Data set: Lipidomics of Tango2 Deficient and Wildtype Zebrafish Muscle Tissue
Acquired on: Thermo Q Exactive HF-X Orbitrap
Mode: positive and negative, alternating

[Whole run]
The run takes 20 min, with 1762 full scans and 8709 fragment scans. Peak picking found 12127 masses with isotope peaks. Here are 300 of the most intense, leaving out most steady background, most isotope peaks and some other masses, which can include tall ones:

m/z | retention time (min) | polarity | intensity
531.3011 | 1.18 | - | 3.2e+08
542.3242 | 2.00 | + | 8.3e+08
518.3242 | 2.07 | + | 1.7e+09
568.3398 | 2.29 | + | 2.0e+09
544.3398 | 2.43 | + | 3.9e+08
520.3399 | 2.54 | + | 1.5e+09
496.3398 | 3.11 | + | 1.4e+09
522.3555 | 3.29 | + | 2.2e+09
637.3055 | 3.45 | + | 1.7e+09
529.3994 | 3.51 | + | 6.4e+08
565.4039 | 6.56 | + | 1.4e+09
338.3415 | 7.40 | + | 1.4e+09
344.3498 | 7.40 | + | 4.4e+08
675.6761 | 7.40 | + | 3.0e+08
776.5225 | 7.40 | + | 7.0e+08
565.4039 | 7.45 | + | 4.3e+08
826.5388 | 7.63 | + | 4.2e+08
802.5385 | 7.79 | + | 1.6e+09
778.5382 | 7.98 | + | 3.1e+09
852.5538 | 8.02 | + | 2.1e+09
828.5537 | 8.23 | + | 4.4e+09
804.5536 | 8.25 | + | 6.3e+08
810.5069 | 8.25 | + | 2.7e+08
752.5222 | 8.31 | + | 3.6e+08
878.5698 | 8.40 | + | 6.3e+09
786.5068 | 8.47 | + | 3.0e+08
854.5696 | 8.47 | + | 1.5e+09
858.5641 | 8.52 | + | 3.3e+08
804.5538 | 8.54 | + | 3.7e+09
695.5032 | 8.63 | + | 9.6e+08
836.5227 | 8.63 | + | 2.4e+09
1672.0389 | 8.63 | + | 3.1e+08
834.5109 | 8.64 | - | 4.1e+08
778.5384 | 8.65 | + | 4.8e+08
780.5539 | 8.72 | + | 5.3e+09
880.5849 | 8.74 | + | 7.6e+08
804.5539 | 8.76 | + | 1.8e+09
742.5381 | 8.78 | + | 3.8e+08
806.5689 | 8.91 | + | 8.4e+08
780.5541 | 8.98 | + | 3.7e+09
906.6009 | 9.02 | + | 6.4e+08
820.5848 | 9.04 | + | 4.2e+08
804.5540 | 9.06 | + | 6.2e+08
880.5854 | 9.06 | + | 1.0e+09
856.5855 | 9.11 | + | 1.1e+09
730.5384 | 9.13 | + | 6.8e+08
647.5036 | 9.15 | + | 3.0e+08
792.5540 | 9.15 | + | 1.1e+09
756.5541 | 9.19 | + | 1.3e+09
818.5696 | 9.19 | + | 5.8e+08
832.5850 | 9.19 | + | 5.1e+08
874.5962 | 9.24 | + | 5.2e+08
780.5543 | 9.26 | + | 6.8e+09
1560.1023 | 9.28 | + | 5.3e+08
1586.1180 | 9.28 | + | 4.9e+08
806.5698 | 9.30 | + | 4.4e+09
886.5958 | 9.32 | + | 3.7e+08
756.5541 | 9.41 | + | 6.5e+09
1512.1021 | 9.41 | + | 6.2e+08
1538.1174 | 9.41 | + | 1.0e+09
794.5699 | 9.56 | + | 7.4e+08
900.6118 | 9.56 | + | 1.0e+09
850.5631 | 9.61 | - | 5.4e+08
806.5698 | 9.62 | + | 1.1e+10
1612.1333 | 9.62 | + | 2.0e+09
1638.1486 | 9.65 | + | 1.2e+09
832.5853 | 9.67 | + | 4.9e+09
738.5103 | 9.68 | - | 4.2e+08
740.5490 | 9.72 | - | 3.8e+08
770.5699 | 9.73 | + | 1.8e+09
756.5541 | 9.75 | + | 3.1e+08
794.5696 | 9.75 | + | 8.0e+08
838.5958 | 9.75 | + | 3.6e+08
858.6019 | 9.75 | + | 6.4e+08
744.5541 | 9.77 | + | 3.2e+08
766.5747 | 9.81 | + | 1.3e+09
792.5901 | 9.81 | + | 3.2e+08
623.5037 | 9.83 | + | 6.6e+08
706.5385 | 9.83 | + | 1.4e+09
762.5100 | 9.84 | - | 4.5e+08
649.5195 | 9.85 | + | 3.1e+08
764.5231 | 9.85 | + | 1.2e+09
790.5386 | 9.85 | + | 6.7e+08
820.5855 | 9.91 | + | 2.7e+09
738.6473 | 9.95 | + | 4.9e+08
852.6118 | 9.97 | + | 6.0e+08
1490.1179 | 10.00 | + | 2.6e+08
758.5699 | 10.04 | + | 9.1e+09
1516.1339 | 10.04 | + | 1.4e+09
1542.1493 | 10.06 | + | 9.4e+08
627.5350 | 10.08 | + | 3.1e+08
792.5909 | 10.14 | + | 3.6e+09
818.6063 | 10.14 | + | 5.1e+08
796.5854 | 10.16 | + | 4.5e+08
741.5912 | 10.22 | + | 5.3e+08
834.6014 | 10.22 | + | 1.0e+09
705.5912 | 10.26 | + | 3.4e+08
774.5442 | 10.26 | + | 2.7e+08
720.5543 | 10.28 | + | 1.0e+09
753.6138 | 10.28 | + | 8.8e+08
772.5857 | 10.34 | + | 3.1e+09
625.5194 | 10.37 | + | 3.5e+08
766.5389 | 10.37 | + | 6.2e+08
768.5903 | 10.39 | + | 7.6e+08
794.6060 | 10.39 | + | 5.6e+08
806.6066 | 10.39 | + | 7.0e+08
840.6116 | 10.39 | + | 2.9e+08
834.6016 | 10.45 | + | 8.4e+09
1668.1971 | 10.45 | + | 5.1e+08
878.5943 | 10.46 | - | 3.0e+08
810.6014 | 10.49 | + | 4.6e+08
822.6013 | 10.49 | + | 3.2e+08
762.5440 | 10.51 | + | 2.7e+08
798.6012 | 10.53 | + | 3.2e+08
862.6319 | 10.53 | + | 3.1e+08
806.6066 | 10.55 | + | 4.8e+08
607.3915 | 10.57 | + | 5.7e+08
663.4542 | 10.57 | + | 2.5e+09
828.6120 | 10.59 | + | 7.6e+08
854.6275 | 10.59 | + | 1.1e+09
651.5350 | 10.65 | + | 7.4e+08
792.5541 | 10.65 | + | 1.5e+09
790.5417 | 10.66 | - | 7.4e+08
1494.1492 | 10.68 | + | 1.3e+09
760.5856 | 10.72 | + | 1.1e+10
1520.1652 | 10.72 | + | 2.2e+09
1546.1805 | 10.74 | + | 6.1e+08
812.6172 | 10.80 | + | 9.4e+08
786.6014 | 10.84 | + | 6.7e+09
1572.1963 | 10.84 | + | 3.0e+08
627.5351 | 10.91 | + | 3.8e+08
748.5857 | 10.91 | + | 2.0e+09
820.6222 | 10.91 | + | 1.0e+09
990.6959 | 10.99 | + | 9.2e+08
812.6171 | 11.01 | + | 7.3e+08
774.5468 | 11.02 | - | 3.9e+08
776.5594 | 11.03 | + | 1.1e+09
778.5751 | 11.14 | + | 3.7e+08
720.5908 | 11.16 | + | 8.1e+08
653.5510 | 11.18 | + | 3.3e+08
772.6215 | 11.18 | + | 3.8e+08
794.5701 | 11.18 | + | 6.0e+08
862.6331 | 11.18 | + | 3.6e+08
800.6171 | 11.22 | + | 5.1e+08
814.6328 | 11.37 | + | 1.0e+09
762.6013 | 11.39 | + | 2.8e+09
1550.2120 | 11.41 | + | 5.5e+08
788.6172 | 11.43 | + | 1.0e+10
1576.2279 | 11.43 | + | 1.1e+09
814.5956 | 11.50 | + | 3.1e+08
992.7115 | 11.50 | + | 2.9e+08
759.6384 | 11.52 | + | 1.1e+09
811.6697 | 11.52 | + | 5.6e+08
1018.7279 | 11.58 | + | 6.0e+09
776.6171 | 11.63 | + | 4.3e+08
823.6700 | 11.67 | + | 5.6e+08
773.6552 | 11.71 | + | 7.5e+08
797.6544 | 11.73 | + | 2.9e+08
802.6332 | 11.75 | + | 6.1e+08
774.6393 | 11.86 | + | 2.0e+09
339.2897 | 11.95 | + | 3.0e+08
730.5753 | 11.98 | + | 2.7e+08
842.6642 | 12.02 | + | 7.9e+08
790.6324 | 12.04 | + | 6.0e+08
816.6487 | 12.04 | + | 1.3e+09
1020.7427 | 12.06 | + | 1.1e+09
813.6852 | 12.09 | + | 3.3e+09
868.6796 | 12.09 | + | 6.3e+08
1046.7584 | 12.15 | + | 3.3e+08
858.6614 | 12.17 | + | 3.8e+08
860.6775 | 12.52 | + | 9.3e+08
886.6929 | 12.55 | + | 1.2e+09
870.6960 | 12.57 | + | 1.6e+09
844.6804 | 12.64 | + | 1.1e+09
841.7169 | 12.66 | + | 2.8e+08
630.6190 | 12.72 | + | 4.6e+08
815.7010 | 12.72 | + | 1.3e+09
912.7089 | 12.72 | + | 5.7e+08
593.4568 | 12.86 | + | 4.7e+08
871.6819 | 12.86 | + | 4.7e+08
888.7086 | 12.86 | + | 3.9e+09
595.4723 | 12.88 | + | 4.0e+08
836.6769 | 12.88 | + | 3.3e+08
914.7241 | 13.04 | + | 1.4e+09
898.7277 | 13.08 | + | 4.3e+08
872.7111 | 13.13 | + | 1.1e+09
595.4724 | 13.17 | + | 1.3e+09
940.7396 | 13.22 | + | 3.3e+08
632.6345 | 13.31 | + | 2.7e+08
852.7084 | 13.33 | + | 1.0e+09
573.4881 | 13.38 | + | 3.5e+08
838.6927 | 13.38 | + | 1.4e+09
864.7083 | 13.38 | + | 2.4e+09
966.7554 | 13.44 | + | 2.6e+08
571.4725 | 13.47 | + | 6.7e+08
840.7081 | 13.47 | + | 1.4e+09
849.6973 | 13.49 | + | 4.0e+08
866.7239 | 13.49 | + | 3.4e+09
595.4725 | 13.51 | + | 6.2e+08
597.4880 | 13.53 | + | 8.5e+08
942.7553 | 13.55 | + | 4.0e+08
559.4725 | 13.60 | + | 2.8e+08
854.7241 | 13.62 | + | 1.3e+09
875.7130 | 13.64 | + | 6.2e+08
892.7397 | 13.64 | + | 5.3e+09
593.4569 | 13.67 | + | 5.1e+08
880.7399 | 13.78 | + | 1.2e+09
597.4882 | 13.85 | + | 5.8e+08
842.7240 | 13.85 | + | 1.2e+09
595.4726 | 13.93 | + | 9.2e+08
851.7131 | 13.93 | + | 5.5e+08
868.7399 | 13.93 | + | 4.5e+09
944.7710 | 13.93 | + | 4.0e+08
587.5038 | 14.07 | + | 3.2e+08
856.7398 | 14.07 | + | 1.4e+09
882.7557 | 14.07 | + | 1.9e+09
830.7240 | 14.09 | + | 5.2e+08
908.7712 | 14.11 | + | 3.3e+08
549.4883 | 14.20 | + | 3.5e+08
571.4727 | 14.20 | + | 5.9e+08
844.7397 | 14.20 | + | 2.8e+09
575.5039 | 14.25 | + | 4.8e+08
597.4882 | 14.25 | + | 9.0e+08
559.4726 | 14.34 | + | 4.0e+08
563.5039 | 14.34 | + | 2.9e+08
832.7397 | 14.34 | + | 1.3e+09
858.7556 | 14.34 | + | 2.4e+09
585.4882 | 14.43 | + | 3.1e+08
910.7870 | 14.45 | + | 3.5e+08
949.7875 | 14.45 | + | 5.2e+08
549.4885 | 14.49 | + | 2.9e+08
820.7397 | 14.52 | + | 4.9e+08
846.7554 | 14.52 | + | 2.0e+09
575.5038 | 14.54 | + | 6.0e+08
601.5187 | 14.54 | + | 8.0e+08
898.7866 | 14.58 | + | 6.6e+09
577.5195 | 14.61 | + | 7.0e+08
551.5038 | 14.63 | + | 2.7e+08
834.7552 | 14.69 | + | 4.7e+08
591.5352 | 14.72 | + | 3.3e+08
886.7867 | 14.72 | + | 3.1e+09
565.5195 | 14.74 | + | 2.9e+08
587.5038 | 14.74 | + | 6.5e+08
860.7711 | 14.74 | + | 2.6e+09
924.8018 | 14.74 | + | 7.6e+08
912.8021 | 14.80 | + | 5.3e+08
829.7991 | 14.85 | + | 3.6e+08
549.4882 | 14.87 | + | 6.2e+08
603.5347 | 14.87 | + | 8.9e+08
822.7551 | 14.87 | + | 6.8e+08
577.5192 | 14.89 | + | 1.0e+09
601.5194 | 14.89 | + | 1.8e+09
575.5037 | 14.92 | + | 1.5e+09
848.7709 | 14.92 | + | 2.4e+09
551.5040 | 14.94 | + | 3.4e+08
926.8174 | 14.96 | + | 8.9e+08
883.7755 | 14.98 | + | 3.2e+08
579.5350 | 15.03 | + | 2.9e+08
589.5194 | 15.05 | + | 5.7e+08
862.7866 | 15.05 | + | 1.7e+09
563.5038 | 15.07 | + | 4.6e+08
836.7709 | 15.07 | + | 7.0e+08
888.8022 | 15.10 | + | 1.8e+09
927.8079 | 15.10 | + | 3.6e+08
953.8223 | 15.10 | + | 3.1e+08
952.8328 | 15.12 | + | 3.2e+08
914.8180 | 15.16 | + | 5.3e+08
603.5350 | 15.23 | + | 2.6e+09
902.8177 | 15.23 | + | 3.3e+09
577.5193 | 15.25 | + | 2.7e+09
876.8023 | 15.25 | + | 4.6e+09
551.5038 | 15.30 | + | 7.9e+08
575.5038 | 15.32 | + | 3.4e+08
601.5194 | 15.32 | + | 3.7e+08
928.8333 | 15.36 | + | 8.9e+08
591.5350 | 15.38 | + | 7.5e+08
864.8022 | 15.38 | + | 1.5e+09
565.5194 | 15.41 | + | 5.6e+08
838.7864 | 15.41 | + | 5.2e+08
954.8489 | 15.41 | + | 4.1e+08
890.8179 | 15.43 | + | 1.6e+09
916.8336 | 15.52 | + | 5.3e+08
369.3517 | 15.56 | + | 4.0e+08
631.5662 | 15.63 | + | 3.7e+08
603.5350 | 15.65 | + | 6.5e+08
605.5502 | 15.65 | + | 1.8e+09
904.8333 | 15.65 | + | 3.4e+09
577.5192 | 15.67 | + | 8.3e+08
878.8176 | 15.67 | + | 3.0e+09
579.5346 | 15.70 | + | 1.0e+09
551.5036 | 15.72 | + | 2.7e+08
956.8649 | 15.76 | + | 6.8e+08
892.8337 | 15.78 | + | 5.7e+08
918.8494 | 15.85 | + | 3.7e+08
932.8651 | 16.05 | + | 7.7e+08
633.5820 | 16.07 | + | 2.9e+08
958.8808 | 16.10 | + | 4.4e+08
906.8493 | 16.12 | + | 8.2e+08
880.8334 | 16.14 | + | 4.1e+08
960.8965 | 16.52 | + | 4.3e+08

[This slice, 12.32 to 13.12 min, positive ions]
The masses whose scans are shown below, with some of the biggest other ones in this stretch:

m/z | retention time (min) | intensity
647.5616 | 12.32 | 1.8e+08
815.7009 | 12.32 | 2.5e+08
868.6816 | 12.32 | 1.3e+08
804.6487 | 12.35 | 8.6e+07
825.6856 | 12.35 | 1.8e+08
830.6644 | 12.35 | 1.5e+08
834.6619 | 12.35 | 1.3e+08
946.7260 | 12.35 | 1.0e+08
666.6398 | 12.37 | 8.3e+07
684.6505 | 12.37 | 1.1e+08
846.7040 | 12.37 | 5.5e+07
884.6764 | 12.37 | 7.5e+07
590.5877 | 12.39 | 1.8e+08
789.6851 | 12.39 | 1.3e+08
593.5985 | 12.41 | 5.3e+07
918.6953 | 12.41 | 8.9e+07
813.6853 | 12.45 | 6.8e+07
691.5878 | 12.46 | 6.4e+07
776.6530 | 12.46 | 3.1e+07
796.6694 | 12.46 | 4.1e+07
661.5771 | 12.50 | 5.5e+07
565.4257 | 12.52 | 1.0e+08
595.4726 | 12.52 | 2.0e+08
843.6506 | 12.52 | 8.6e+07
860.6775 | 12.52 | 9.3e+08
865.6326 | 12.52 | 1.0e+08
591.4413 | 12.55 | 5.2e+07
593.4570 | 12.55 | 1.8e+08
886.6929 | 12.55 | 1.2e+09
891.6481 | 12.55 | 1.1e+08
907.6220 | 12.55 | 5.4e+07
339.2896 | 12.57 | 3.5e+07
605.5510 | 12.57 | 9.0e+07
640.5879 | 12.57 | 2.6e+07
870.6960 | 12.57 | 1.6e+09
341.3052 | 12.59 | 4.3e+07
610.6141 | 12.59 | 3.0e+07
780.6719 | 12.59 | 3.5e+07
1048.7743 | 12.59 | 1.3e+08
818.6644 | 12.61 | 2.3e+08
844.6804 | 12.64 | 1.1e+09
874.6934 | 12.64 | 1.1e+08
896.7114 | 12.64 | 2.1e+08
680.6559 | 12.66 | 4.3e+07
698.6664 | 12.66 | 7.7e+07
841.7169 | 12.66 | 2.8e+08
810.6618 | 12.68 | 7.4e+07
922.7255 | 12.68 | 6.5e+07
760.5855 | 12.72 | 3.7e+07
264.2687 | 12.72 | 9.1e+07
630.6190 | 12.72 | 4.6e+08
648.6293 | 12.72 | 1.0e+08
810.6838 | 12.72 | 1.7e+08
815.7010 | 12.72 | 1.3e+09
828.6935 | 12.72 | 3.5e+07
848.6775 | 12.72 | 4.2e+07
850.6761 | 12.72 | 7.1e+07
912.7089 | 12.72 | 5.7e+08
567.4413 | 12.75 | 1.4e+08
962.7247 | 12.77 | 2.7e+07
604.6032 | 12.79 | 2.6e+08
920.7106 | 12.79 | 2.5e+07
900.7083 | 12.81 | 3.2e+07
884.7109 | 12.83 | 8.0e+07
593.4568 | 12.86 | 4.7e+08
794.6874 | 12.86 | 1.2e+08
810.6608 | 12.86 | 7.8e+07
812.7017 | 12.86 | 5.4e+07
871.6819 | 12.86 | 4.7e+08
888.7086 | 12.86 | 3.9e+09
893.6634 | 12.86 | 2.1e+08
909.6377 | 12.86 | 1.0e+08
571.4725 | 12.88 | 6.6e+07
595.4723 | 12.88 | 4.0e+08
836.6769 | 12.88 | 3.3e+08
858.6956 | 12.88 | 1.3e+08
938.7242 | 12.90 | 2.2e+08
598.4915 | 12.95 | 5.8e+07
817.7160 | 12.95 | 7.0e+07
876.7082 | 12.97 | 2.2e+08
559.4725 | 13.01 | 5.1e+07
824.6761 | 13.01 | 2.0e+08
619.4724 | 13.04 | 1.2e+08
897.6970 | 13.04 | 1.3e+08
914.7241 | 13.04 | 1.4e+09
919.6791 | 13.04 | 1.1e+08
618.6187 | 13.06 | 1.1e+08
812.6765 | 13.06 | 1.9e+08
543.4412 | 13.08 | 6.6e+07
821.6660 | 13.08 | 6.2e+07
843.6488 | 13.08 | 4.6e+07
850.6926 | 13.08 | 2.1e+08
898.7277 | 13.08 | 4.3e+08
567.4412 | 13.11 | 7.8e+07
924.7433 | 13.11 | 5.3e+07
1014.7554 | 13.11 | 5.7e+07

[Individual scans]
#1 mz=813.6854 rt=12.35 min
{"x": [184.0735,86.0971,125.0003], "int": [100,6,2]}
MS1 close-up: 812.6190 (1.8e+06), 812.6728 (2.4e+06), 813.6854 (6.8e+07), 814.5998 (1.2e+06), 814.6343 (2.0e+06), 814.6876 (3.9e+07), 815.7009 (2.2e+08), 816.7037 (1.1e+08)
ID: Lipid SM 42:2;O2 (C47H93N2O6P, [M+H]+); chains and positions are not fixed.
Peak assignments: 86.0971 C5H12N+; 184.0735 C5H15NO4P+

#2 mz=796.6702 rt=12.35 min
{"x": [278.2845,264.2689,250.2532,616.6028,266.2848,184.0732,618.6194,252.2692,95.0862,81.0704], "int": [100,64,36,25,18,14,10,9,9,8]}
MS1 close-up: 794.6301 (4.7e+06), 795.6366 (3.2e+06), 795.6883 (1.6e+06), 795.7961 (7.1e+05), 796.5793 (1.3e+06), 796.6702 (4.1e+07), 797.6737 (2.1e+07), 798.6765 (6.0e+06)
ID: HexCer 41:2;O2, C47H89NO8, [M+H]+; hexosylceramide by its class-specific fragments.
Peak assignments: 81.0704 C6H9+; 95.0862 C7H11+; 250.2532 C17H32N+; 252.2692 C17H34N+; 264.2689 C18H34N+; 266.2848 C18H36N+; 278.2845 C19H36N+; 616.6028 C41H78NO2+ loss of C6H12O6; 618.6194 C41H80NO2+ loss of C6H10O6

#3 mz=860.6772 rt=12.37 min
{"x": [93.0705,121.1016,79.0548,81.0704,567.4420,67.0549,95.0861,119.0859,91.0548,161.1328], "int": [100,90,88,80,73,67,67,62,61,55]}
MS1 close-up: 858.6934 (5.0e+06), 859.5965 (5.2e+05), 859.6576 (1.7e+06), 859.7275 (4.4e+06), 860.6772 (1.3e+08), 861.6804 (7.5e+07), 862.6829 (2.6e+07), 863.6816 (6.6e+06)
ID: [M+NH4]+ of TG 52:10, C55H86O6 (rule-based lipid annotation).
Peak assignments: 67.0549 C5H7+; 79.0548 C6H7+; 81.0704 C6H9+; 91.0548 C7H7+; 93.0705 C7H9+; 95.0861 C7H11+; 119.0859 C9H11+; 121.1016 C9H13+; 161.1328 C12H17+; 567.4420 C37H59O4+

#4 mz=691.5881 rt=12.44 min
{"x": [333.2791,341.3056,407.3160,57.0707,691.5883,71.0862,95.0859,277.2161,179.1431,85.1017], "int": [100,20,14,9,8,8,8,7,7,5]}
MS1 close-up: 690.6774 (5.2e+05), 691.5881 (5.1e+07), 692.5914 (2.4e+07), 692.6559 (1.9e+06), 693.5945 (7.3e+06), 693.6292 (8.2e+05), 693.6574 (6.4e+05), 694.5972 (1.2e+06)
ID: Likely formula C43H78O6 ([M+H]+, ion C43H79O6+).
Peak assignments: 57.0707 C4H9+; 71.0862 C5H11+; 85.1017 C6H13+; 95.0859 C7H11+; 179.1431 C12H19O+; 333.2791 C22H37O2+; 341.3056 C21H41O3+; 407.3160 C25H43O4+; 691.5883 C43H79O6+ precursor

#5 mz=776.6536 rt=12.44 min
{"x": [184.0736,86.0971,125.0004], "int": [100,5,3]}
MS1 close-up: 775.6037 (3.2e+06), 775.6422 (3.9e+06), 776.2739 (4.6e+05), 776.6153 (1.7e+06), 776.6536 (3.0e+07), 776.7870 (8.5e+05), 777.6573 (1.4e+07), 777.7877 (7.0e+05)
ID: ether phosphatidylcholine; PC O-36:0; C44H90NO7P; [M+H]+. Sum composition; the individual chains are not resolved.
Peak assignments: 86.0971 C5H12N+; 184.0736 C5H15NO4P+

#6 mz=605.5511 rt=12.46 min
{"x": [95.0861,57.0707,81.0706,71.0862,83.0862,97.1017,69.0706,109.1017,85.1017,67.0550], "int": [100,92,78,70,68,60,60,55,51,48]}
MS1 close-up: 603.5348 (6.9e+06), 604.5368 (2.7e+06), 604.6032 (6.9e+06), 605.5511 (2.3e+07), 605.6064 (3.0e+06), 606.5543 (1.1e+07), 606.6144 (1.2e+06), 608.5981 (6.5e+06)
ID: Likely formula C39H74O5 ([M+H-H2O]+, ion C39H73O4+). Class: Glycerolipids.
Peak assignments: 57.0707 C4H9+; 67.0550 C5H7+; 69.0706 C5H9+; 71.0862 C5H11+; 81.0706 C6H9+; 83.0862 C6H11+; 85.1017 C6H13+; 95.0861 C7H11+; 97.1017 C7H13+; 109.1017 C8H13+

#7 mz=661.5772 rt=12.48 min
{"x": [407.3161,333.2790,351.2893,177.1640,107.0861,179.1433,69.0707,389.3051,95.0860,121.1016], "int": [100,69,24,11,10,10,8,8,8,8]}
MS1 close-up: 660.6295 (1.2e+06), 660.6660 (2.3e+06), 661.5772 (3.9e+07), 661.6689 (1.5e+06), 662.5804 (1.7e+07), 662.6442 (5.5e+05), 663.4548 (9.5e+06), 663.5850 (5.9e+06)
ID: Tentative composition C42H77O5+.
Peak assignments: 69.0707 C5H9+; 95.0860 C7H11+; 107.0861 C8H11+; 121.1016 C9H13+; 177.1640 C13H21+; 179.1433 C12H19O+; 333.2790 C22H37O2+; 351.2893 C22H39O3+; 389.3051 C25H41O3+; 407.3161 C25H43O4+

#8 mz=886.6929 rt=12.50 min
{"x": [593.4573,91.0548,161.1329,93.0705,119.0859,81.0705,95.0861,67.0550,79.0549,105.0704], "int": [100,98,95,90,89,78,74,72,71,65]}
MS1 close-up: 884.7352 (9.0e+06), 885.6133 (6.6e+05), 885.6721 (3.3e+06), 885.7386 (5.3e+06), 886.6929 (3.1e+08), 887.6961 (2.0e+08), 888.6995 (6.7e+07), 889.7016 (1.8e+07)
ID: Level 3: TG 54:11 | C57H88O6 | [M+NH4]+. Only the total of carbons and double bonds is known.
Peak assignments: 67.0550 C5H7+; 79.0549 C6H7+; 81.0705 C6H9+; 91.0548 C7H7+; 93.0705 C7H9+; 95.0861 C7H11+; 105.0704 C8H9+; 119.0859 C9H11+; 161.1329 C12H17+; 593.4573 C39H61O4+

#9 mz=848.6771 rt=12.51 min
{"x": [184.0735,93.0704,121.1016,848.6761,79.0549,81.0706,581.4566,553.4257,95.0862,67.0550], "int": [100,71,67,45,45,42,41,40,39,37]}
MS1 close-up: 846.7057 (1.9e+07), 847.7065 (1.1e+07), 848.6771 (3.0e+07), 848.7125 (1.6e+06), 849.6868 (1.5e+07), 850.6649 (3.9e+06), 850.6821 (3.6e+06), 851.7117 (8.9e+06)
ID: Level 4: C54H90NO6+.
Peak assignments: 67.0550 C5H7+; 79.0549 C6H7+; 81.0706 C6H9+; 93.0704 C7H9+; 95.0862 C7H11+; 121.1016 C9H13+; 553.4257 C36H57O4+; 581.4566 C38H61O4+; 848.6761 C54H90NO6+ precursor

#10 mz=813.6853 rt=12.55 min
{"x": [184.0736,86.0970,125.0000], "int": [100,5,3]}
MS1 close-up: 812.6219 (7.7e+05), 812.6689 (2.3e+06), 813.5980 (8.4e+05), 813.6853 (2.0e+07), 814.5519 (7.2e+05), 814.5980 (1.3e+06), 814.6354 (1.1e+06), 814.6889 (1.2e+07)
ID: Lipid: SM 42:2;O2 (C47H93N2O6P, [M+H]+).
Peak assignments: 86.0970 C5H12N+; 184.0736 C5H15NO4P+

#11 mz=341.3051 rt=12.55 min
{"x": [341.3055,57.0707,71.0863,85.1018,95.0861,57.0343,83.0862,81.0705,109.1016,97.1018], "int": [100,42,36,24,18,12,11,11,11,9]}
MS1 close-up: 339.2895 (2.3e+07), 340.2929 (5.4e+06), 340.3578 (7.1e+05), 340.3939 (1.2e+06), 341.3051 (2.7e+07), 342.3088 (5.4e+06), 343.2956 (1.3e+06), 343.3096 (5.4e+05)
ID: Composition C21H41O3+; not identified further. Class: Glycerolipids.
Peak assignments: 57.0343 C3H5O+; 57.0707 C4H9+; 71.0863 C5H11+; 81.0705 C6H9+; 83.0862 C6H11+; 85.1018 C6H13+; 95.0861 C7H11+; 97.1018 C7H13+; 109.1016 C8H13+; 341.3055 C21H41O3+ precursor

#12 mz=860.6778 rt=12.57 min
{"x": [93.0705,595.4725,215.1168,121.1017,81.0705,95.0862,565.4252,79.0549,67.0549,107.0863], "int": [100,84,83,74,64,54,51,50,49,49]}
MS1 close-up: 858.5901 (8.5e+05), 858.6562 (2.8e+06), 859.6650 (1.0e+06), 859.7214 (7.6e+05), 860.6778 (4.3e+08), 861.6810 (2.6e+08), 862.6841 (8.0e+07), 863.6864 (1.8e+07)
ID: Composition C55H90NO6+; not identified further. Class: Glycerolipids.
Peak assignments: 67.0549 C5H7+; 79.0549 C6H7+; 81.0705 C6H9+; 93.0705 C7H9+; 95.0862 C7H11+; 107.0863 C8H11+; 121.1017 C9H13+; 565.4252 C37H57O4+; 595.4725 C39H63O4+

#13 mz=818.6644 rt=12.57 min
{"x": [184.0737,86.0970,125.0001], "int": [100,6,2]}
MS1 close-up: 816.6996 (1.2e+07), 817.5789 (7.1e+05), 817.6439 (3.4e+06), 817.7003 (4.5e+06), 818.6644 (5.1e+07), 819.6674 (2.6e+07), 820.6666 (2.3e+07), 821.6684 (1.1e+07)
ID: PC 38:0, C46H92NO8P, [M+H]+; phosphatidylcholine by its class-specific fragments.
Peak assignments: 86.0970 C5H12N+; 184.0737 C5H15NO4P+

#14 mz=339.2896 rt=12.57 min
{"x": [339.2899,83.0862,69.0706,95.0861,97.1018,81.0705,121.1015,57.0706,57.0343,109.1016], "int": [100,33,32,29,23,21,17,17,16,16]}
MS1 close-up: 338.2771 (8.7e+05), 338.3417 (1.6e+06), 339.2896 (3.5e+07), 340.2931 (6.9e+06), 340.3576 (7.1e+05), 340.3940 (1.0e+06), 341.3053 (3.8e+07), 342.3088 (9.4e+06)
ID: Composition C21H39O3+; not identified further. Class: Glycerolipids. Possibly formed in the source.
Peak assignments: 57.0343 C3H5O+; 57.0706 C4H9+; 69.0706 C5H9+; 81.0705 C6H9+; 83.0862 C6H11+; 95.0861 C7H11+; 97.1018 C7H13+; 109.1016 C8H13+; 121.1015 C9H13+; 339.2899 C21H39O3+ precursor

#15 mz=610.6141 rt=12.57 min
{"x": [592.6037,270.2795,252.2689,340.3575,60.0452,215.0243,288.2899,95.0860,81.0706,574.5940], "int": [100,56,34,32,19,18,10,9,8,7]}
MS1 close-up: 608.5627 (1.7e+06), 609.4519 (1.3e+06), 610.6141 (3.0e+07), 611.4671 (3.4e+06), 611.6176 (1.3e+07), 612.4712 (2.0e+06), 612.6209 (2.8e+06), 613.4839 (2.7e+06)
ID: Likely formula C39H79NO3 ([M+H]+, ion C39H80NO3+). Class: Sphingolipids.
Peak assignments: 60.0452 C2H6NO+; 81.0706 C6H9+; 95.0860 C7H11+; 252.2689 C17H34N+; 270.2795 C17H36NO+; 288.2899 C17H38NO2+; 340.3575 C22H46NO+; 574.5940 C39H76NO+ loss of 2 H2O; 592.6037 C39H78NO2+ loss of H2O

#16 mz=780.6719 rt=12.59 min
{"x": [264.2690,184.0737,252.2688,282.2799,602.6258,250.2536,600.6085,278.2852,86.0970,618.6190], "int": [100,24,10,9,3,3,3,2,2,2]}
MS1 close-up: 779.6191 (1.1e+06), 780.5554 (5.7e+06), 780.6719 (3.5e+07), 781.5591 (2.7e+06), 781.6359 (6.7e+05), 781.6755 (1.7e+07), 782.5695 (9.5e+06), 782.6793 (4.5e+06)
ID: Likely formula C47H91NO8 ([M+H-H2O]+, ion C47H90NO7+). Class: Sphingolipids.
Peak assignments: 252.2688 C17H34N+; 264.2690 C18H34N+; 282.2799 C18H36NO+

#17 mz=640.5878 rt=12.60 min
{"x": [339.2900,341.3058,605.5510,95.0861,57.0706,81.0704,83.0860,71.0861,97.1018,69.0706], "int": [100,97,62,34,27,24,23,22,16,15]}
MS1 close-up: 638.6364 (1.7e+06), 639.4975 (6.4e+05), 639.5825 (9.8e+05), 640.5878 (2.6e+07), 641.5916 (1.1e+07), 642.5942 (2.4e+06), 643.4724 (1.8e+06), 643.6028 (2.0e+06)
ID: DG 18:0_18:1, C39H74O5, [M+NH4]+; diacylglycerol by its class-specific fragments.
Peak assignments: 57.0706 C4H9+; 69.0706 C5H9+; 71.0861 C5H11+; 81.0704 C6H9+; 83.0860 C6H11+; 95.0861 C7H11+; 97.1018 C7H13+; 339.2900 C21H39O3+; 341.3058 C21H41O3+; 605.5510 C39H73O4+ loss of H2O + NH3

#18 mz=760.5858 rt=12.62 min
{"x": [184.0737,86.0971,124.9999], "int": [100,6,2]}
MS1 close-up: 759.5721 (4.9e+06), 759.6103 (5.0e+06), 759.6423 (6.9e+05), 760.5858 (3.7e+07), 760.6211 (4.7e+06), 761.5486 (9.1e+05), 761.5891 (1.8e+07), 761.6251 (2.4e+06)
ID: [M+H]+ of PC 34:1, C42H82NO8P (rule-based lipid annotation).
Peak assignments: 86.0971 C5H12N+; 184.0737 C5H15NO4P+

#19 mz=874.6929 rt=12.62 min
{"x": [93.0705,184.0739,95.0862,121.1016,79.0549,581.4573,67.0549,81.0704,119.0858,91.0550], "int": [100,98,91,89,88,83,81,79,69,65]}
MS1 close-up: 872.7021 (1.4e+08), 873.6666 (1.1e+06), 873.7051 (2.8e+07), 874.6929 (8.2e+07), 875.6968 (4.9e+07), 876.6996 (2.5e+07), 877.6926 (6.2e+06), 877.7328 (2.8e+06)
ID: Formula only (level 4): ion C56H92NO6+; adduct uncertain.
Peak assignments: 67.0549 C5H7+; 79.0549 C6H7+; 81.0704 C6H9+; 91.0550 C7H7+; 93.0705 C7H9+; 95.0862 C7H11+; 119.0858 C9H11+; 121.1016 C9H13+; 581.4573 C38H61O4+

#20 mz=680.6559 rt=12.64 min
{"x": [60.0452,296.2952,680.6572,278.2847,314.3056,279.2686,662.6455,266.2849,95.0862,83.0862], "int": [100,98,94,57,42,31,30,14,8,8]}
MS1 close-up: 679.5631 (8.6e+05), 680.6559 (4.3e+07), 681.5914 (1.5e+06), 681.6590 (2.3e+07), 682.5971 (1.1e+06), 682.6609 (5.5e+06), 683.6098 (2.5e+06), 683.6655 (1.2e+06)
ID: Composition C43H86NO4+; not identified further.
Peak assignments: 60.0452 C2H6NO+; 83.0862 C6H11+; 95.0862 C7H11+; 266.2849 C18H36N+; 278.2847 C19H36N+; 279.2686 C19H35O+; 296.2952 C19H38NO+; 314.3056 C19H40NO2+; 662.6455 C43H84NO3+ loss of H2O; 680.6572 C43H86NO4+ precursor

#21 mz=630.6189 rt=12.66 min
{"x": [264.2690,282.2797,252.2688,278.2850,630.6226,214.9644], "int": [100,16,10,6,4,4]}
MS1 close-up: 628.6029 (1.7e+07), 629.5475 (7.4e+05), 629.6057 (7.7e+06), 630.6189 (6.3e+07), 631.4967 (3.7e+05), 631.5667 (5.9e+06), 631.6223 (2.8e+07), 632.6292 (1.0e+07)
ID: Level 3: Cer 18:1;O2/24:1 | C42H81NO3 | [M+H-H2O]+.
Peak assignments: 252.2688 C17H34N+; 264.2690 C18H34N+; 278.2850 C19H36N+; 282.2797 C18H36NO+; 630.6226 C42H80NO2+ precursor

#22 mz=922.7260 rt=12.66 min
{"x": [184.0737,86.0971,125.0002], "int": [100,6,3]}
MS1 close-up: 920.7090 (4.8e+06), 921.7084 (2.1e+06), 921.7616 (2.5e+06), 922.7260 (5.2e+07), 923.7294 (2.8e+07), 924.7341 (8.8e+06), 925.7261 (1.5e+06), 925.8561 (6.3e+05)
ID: Lipid PC 46:4 (C54H100NO8P, [M+H]+); chains and positions are not fixed.
Peak assignments: 86.0971 C5H12N+; 184.0737 C5H15NO4P+

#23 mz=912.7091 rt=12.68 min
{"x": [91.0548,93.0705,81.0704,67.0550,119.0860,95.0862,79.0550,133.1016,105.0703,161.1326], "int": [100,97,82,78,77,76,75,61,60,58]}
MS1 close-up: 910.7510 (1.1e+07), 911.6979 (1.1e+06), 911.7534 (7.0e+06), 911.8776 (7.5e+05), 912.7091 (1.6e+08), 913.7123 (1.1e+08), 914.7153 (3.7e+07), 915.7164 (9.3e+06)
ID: Composition C59H94NO6+; not identified further. Class: Glycerolipids.
Peak assignments: 67.0550 C5H7+; 79.0550 C6H7+; 81.0704 C6H9+; 91.0548 C7H7+; 93.0705 C7H9+; 95.0862 C7H11+; 105.0703 C8H9+; 119.0860 C9H11+; 133.1016 C10H13+; 161.1326 C12H17+

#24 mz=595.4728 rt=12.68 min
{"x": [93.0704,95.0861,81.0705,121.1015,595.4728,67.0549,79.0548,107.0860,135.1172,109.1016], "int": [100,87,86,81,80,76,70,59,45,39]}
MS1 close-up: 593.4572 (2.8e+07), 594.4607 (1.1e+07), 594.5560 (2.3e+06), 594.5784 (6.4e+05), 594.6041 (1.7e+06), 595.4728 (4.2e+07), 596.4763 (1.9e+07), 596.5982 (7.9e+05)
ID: Composition C39H63O4+; not identified further. Class: Glycerolipids.
Peak assignments: 67.0549 C5H7+; 79.0548 C6H7+; 81.0705 C6H9+; 93.0704 C7H9+; 95.0861 C7H11+; 107.0860 C8H11+; 109.1016 C8H13+; 121.1015 C9H13+; 135.1172 C10H15+; 595.4728 C39H63O4+ precursor

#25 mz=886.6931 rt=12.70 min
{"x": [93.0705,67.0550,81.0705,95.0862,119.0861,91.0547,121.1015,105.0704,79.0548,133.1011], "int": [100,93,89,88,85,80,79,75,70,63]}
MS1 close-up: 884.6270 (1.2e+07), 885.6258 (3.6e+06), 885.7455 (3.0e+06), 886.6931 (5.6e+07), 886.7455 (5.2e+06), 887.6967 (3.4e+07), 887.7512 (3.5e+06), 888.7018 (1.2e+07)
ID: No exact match. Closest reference: TG 56:12 ([M+NH4]+ 912.7076), shifted by -26.0157 (-C2H2). So [M+NH4]+ of C57H88O6. The scaffold is a hypothesis.
Peak assignments: 67.0550 C5H7+; 79.0548 C6H7+; 81.0705 C6H9+; 91.0547 C7H7+; 93.0705 C7H9+; 95.0862 C7H11+; 105.0704 C8H9+; 119.0861 C9H11+; 121.1015 C9H13+; 133.1011 C10H13+

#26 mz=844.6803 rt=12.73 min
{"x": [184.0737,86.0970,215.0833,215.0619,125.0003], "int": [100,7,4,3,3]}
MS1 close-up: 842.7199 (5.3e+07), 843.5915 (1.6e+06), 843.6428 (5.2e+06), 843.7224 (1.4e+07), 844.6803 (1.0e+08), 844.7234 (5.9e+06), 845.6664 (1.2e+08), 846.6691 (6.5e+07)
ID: phosphatidylcholine; PC 40:1; C48H94NO8P; [M+H]+.
Peak assignments: 86.0970 C5H12N+; 184.0737 C5H15NO4P+

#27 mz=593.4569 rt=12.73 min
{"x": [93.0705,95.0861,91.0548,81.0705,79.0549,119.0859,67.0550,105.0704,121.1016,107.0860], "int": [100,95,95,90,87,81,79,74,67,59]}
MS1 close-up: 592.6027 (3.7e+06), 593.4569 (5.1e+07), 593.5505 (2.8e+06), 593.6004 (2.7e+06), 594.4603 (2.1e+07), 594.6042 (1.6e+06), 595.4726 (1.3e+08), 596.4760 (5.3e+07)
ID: Composition C39H61O4+; not identified further.
Peak assignments: 67.0550 C5H7+; 79.0549 C6H7+; 81.0705 C6H9+; 91.0548 C7H7+; 93.0705 C7H9+; 95.0861 C7H11+; 105.0704 C8H9+; 107.0860 C8H11+; 119.0859 C9H11+; 121.1016 C9H13+

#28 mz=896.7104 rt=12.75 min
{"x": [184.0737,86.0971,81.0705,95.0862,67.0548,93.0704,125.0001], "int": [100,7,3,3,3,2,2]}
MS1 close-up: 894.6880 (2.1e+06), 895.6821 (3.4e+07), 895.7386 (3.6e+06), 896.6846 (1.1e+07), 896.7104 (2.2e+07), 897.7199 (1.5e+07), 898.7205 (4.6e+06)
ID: PC 44:3, C52H98NO8P, [M+H]+; phosphatidylcholine by its class-specific fragments.
Peak assignments: 86.0971 C5H12N+; 184.0737 C5H15NO4P+

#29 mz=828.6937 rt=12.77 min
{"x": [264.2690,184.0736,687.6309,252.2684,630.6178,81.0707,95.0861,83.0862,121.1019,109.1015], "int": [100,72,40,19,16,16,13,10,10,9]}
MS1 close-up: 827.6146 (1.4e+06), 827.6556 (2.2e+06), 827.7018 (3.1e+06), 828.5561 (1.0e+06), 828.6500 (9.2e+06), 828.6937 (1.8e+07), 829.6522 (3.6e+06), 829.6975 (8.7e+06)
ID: Fragments with one fitting formula: 121.1019 C9H13+, 109.1015 C8H13+, 95.0861 C7H11+, 83.0862 C6H11+, 81.0707 C6H9+.

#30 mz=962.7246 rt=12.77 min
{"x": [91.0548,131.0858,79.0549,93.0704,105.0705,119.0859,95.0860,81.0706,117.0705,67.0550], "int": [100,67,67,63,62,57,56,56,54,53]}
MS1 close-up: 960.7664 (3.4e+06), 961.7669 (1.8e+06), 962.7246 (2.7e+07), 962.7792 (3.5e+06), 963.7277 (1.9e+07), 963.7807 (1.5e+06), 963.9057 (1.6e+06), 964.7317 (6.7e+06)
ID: Tentative composition C63H96NO6+.
Peak assignments: 67.0550 C5H7+; 79.0549 C6H7+; 81.0706 C6H9+; 91.0548 C7H7+; 93.0704 C7H9+; 95.0860 C7H11+; 105.0705 C8H9+; 117.0705 C9H9+; 119.0859 C9H11+; 131.0858 C10H11+

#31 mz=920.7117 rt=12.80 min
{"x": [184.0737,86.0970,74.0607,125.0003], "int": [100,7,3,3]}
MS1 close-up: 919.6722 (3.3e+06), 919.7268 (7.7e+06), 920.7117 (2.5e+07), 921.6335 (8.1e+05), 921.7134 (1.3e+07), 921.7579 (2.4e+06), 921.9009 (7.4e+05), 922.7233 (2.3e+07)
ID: Likely formula C54H98NO8P ([M+H]+, ion C54H99NO8P+). Class: Glycerophospholipids.
Peak assignments: 86.0970 C5H12N+; 184.0737 C5H15NO4P+

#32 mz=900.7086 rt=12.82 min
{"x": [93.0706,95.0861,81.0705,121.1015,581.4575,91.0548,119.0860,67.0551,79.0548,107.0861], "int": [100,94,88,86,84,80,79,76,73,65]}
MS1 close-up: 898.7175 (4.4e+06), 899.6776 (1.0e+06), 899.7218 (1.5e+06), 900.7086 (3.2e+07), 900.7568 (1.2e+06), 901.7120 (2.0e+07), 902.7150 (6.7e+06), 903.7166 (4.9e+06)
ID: Level 3: TG 55:11 | C58H90O6 | [M+NH4]+.
Peak assignments: 67.0551 C5H7+; 79.0548 C6H7+; 81.0705 C6H9+; 91.0548 C7H7+; 93.0706 C7H9+; 95.0861 C7H11+; 107.0861 C8H11+; 119.0860 C9H11+; 121.1015 C9H13+; 581.4575 C38H61O4+

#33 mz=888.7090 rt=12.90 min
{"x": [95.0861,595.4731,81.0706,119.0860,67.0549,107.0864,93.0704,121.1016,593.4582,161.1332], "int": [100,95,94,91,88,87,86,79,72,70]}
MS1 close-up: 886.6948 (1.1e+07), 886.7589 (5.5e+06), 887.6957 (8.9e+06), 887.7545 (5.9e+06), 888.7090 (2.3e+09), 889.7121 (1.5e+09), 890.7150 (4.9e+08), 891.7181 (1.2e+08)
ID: [M+NH4]+ of TG 54:10, C57H90O6 (rule-based lipid annotation).
Peak assignments: 67.0549 C5H7+; 81.0706 C6H9+; 93.0704 C7H9+; 95.0861 C7H11+; 107.0864 C8H11+; 119.0860 C9H11+; 121.1016 C9H13+; 161.1332 C12H17+; 593.4582 C39H61O4+; 595.4731 C39H63O4+

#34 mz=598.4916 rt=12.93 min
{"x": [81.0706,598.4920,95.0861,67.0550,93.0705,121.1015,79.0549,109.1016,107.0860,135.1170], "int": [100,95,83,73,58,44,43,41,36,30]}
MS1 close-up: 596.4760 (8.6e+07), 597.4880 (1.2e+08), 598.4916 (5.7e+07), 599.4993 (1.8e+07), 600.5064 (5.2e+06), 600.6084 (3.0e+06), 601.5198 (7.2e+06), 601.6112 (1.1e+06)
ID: Tentative composition C39H65O4+.

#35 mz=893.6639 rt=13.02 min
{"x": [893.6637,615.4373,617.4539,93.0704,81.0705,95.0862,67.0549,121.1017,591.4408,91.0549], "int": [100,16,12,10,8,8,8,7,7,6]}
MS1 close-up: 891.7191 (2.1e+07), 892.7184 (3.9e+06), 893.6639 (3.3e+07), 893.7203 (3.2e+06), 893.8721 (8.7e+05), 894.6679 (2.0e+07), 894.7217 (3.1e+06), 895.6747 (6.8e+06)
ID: Comes out with scan 33, and together they fit one molecule, C57H90O6, as [M+NH4]+ there and [M+Na]+ here. So this ion is probably C57H90NaO6+.
Peak assignments: 67.0549 C5H7+; 81.0705 C6H9+; 91.0549 C7H7+; 93.0704 C7H9+; 95.0862 C7H11+; 121.1017 C9H13+; 893.6637 C57H90NaO6+ precursor

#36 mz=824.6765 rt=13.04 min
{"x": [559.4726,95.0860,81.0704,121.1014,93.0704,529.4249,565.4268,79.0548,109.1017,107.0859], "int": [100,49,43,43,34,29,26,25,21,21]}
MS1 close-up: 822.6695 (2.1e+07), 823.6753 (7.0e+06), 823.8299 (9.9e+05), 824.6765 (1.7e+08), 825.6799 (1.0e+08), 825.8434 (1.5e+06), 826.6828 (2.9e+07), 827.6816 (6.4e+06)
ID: [M+NH4]+ of TG 49:7, C52H86O6 (rule-based lipid annotation).
Peak assignments: 79.0548 C6H7+; 81.0704 C6H9+; 93.0704 C7H9+; 95.0860 C7H11+; 107.0859 C8H11+; 109.1017 C8H13+; 121.1014 C9H13+; 559.4726 C36H63O4+; 565.4268 C37H57O4+

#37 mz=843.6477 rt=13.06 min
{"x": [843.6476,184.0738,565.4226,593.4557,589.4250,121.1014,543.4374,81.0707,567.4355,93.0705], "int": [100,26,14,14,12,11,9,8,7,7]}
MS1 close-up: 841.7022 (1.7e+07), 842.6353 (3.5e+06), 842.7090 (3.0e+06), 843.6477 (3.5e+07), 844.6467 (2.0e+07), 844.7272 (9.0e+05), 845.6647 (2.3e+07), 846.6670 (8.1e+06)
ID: Fragments with one fitting formula: 121.1014 C9H13+, 93.0705 C7H9+, 81.0707 C6H9+.

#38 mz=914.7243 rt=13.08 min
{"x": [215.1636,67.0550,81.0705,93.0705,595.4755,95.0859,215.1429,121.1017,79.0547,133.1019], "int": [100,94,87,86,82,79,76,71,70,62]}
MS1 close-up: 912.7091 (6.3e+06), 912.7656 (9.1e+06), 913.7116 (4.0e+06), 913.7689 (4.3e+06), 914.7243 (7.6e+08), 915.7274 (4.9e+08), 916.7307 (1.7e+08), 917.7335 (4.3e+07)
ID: Composition C59H96NO6+; not identified further. Class: Glycerolipids.
Peak assignments: 67.0550 C5H7+; 79.0547 C6H7+; 81.0705 C6H9+; 93.0705 C7H9+; 95.0859 C7H11+; 121.1017 C9H13+; 133.1019 C10H13+; 595.4755 C39H63O4+

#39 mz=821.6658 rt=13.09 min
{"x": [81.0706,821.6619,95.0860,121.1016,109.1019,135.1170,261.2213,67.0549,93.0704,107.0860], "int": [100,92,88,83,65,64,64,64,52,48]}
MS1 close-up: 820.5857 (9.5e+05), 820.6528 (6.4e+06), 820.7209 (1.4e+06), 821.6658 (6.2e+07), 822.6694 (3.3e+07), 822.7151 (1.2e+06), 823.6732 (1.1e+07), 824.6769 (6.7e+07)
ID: Fragments with one fitting formula: 135.1170 C10H15+, 121.1016 C9H13+, 109.1019 C8H13+, 107.0860 C8H11+, 95.0860 C7H11+, 93.0704 C7H9+, 81.0706 C6H9+, 67.0549 C5H7+.

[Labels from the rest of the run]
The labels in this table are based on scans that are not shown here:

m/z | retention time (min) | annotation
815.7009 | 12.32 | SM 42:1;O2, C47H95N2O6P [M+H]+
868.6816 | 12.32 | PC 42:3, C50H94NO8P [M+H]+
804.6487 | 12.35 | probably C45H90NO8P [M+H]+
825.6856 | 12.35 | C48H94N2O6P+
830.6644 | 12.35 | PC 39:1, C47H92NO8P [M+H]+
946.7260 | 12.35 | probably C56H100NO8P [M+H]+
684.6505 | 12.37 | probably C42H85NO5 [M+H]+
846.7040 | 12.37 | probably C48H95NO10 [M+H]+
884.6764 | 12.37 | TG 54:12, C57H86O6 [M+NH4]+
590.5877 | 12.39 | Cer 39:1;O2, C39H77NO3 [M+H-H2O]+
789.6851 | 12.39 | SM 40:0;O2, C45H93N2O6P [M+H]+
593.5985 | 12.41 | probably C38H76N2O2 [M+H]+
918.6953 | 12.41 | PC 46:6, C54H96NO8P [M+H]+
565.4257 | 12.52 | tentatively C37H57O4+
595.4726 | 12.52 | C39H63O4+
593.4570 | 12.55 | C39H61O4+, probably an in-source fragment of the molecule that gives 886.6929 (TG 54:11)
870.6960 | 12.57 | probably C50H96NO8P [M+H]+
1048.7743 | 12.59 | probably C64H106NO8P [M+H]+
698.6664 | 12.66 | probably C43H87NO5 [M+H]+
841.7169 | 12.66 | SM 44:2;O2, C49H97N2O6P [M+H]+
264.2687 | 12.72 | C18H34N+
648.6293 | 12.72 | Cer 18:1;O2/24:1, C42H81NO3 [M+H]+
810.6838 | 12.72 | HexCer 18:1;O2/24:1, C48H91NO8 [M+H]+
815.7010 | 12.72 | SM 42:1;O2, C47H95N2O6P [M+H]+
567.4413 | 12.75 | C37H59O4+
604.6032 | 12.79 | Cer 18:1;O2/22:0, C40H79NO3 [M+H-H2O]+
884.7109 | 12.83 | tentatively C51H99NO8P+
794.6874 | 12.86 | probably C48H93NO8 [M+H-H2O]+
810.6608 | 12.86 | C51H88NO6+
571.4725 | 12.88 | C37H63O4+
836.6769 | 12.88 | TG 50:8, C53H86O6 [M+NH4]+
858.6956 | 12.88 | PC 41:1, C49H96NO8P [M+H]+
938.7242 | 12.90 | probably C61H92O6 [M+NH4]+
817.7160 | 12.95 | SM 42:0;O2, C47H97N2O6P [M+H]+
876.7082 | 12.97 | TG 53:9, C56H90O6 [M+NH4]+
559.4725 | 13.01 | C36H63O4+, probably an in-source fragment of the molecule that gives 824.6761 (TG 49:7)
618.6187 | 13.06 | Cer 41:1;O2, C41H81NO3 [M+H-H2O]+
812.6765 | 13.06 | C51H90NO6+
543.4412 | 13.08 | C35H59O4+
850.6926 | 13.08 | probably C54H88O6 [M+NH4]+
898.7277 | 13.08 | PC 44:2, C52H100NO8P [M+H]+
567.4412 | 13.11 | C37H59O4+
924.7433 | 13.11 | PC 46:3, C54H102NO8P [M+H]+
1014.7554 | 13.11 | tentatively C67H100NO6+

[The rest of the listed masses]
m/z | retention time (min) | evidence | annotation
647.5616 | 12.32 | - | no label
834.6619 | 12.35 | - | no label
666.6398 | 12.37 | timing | probably [M+H-H2O]+ of the molecule that gives 684.6505 (C42H85NO5)
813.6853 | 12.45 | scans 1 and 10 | SM 42:2;O2, C47H93N2O6P [M+H]+
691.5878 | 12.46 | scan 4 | probably C43H78O6 [M+H]+
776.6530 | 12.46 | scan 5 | PC O-36:0, C44H90NO7P [M+H]+
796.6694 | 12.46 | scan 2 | HexCer 41:2;O2, C47H89NO8 [M+H]+
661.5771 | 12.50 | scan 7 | tentatively C42H77O5+
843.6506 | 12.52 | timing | probably [M+H]+ of the molecule that gives 860.6775 (TG 52:10)
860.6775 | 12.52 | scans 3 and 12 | TG 52:10, C55H86O6 [M+NH4]+
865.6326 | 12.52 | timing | probably [M+Na]+ of the molecule that gives 860.6775 (TG 52:10)
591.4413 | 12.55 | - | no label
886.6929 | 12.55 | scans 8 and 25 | TG 54:11, C57H88O6 [M+NH4]+
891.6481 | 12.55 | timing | probably [M+Na]+ of the molecule that gives 886.6929 (TG 54:11)
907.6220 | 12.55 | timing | probably [M+K]+ of the molecule that gives 886.6929 (TG 54:11)
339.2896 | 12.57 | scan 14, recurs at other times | C21H39O3+ (perhaps background, or a peak's tail)
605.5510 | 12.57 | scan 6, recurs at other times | probably C39H74O5 [M+H-H2O]+ (perhaps background, or a peak's tail)
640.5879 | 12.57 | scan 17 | DG 18:0_18:1, C39H74O5 [M+NH4]+
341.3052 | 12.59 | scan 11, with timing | C21H41O3+, probably an in-source fragment of the molecule that gives 640.5879 (DG 18:0_18:1)
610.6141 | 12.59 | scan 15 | probably C39H79NO3 [M+H]+
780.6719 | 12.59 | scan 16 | probably C47H91NO8 [M+H-H2O]+
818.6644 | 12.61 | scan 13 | PC 38:0, C46H92NO8P [M+H]+
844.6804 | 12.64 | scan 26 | PC 40:1, C48H94NO8P [M+H]+
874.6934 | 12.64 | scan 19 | C56H92NO6+
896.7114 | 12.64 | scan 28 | PC 44:3, C52H98NO8P [M+H]+
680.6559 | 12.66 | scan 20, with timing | probably [M+H-H2O]+ of the molecule that gives 698.6664 (C43H87NO5)
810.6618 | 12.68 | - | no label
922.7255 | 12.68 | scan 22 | PC 46:4, C54H100NO8P [M+H]+
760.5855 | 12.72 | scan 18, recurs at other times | PC 34:1, C42H82NO8P [M+H]+ (perhaps background, or a peak's tail)
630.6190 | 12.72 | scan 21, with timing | probably [M+H-H2O]+ of the molecule that gives 648.6293 (Cer 18:1;O2/24:1)
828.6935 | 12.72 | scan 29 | no label
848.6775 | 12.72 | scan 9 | C54H90NO6+
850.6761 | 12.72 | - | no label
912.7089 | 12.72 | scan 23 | C59H94NO6+
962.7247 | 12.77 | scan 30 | tentatively C63H96NO6+
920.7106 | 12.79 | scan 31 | probably C54H98NO8P [M+H]+
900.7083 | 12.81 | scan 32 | TG 55:11, C58H90O6 [M+NH4]+
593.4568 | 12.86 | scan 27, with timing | C39H61O4+, probably an in-source fragment of the molecule that gives 888.7086 (TG 54:10)
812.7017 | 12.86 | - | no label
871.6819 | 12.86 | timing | probably [M+H]+ of the molecule that gives 888.7086 (TG 54:10)
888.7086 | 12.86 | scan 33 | TG 54:10, C57H90O6 [M+NH4]+
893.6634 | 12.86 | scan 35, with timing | probably [M+Na]+ of the molecule that gives 888.7086 (TG 54:10)
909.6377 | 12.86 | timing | probably [M+K]+ of the molecule that gives 888.7086 (TG 54:10)
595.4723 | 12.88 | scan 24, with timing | C39H63O4+, probably an in-source fragment of the molecule that gives 888.7086 (TG 54:10)
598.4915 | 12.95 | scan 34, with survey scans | probably an isotope peak of 597.4875
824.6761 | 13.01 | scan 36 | TG 49:7, C52H86O6 [M+NH4]+
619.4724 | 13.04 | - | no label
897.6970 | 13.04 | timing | probably [M+H]+ of the molecule that gives 914.7241 (C59H92O6)
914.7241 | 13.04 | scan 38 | C59H96NO6+, which with 897.6970 and 919.6791 fits [M+NH4]+ of C59H92O6
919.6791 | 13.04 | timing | probably [M+Na]+ of the molecule that gives 914.7241 (C59H92O6)
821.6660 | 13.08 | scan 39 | no label
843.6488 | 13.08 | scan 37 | no label

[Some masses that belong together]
- At 12.37 min, 2 masses probably come from one molecule, C42H85NO5: 684.6505 [M+H]+ and 666.6398 [M+H-H2O]+.
- At 12.52 min, 3 masses probably come from one molecule, TG 52:10 (C55H86O6): 860.6775 [M+NH4]+, 843.6506 [M+H]+ and 865.6326 [M+Na]+.
- At 12.55 min, 4 masses probably come from one molecule, TG 54:11 (C57H88O6): 886.6929 [M+NH4]+, 891.6481 [M+Na]+, 907.6220 [M+K]+ and 593.4570 fragment.
- At 12.57 min, 2 masses probably come from one molecule, DG 18:0_18:1 (C39H74O5): 640.5879 [M+NH4]+ and 341.3052 fragment.
- At 12.66 min, 2 masses probably come from one molecule, C43H87NO5: 698.6664 [M+H]+ and 680.6559 [M+H-H2O]+.
- At 12.72 min, 2 masses probably come from one molecule, Cer 18:1;O2/24:1 (C42H81NO3): 648.6293 [M+H]+ and 630.6190 [M+H-H2O]+.
- At 12.86 min, 6 masses probably come from one molecule, TG 54:10 (C57H90O6): 888.7086 [M+NH4]+, 871.6819 [M+H]+, 893.6634 [M+Na]+, 909.6377 [M+K]+, 593.4568 fragment and 595.4723 fragment.
- At 13.01 min, 2 masses probably come from one molecule, TG 49:7 (C52H86O6): 824.6761 [M+NH4]+ and 559.4725 fragment.
- At 13.04 min, 3 masses probably come from one molecule, C59H92O6: 914.7241 [M+NH4]+, 897.6970 [M+H]+ and 919.6791 [M+Na]+.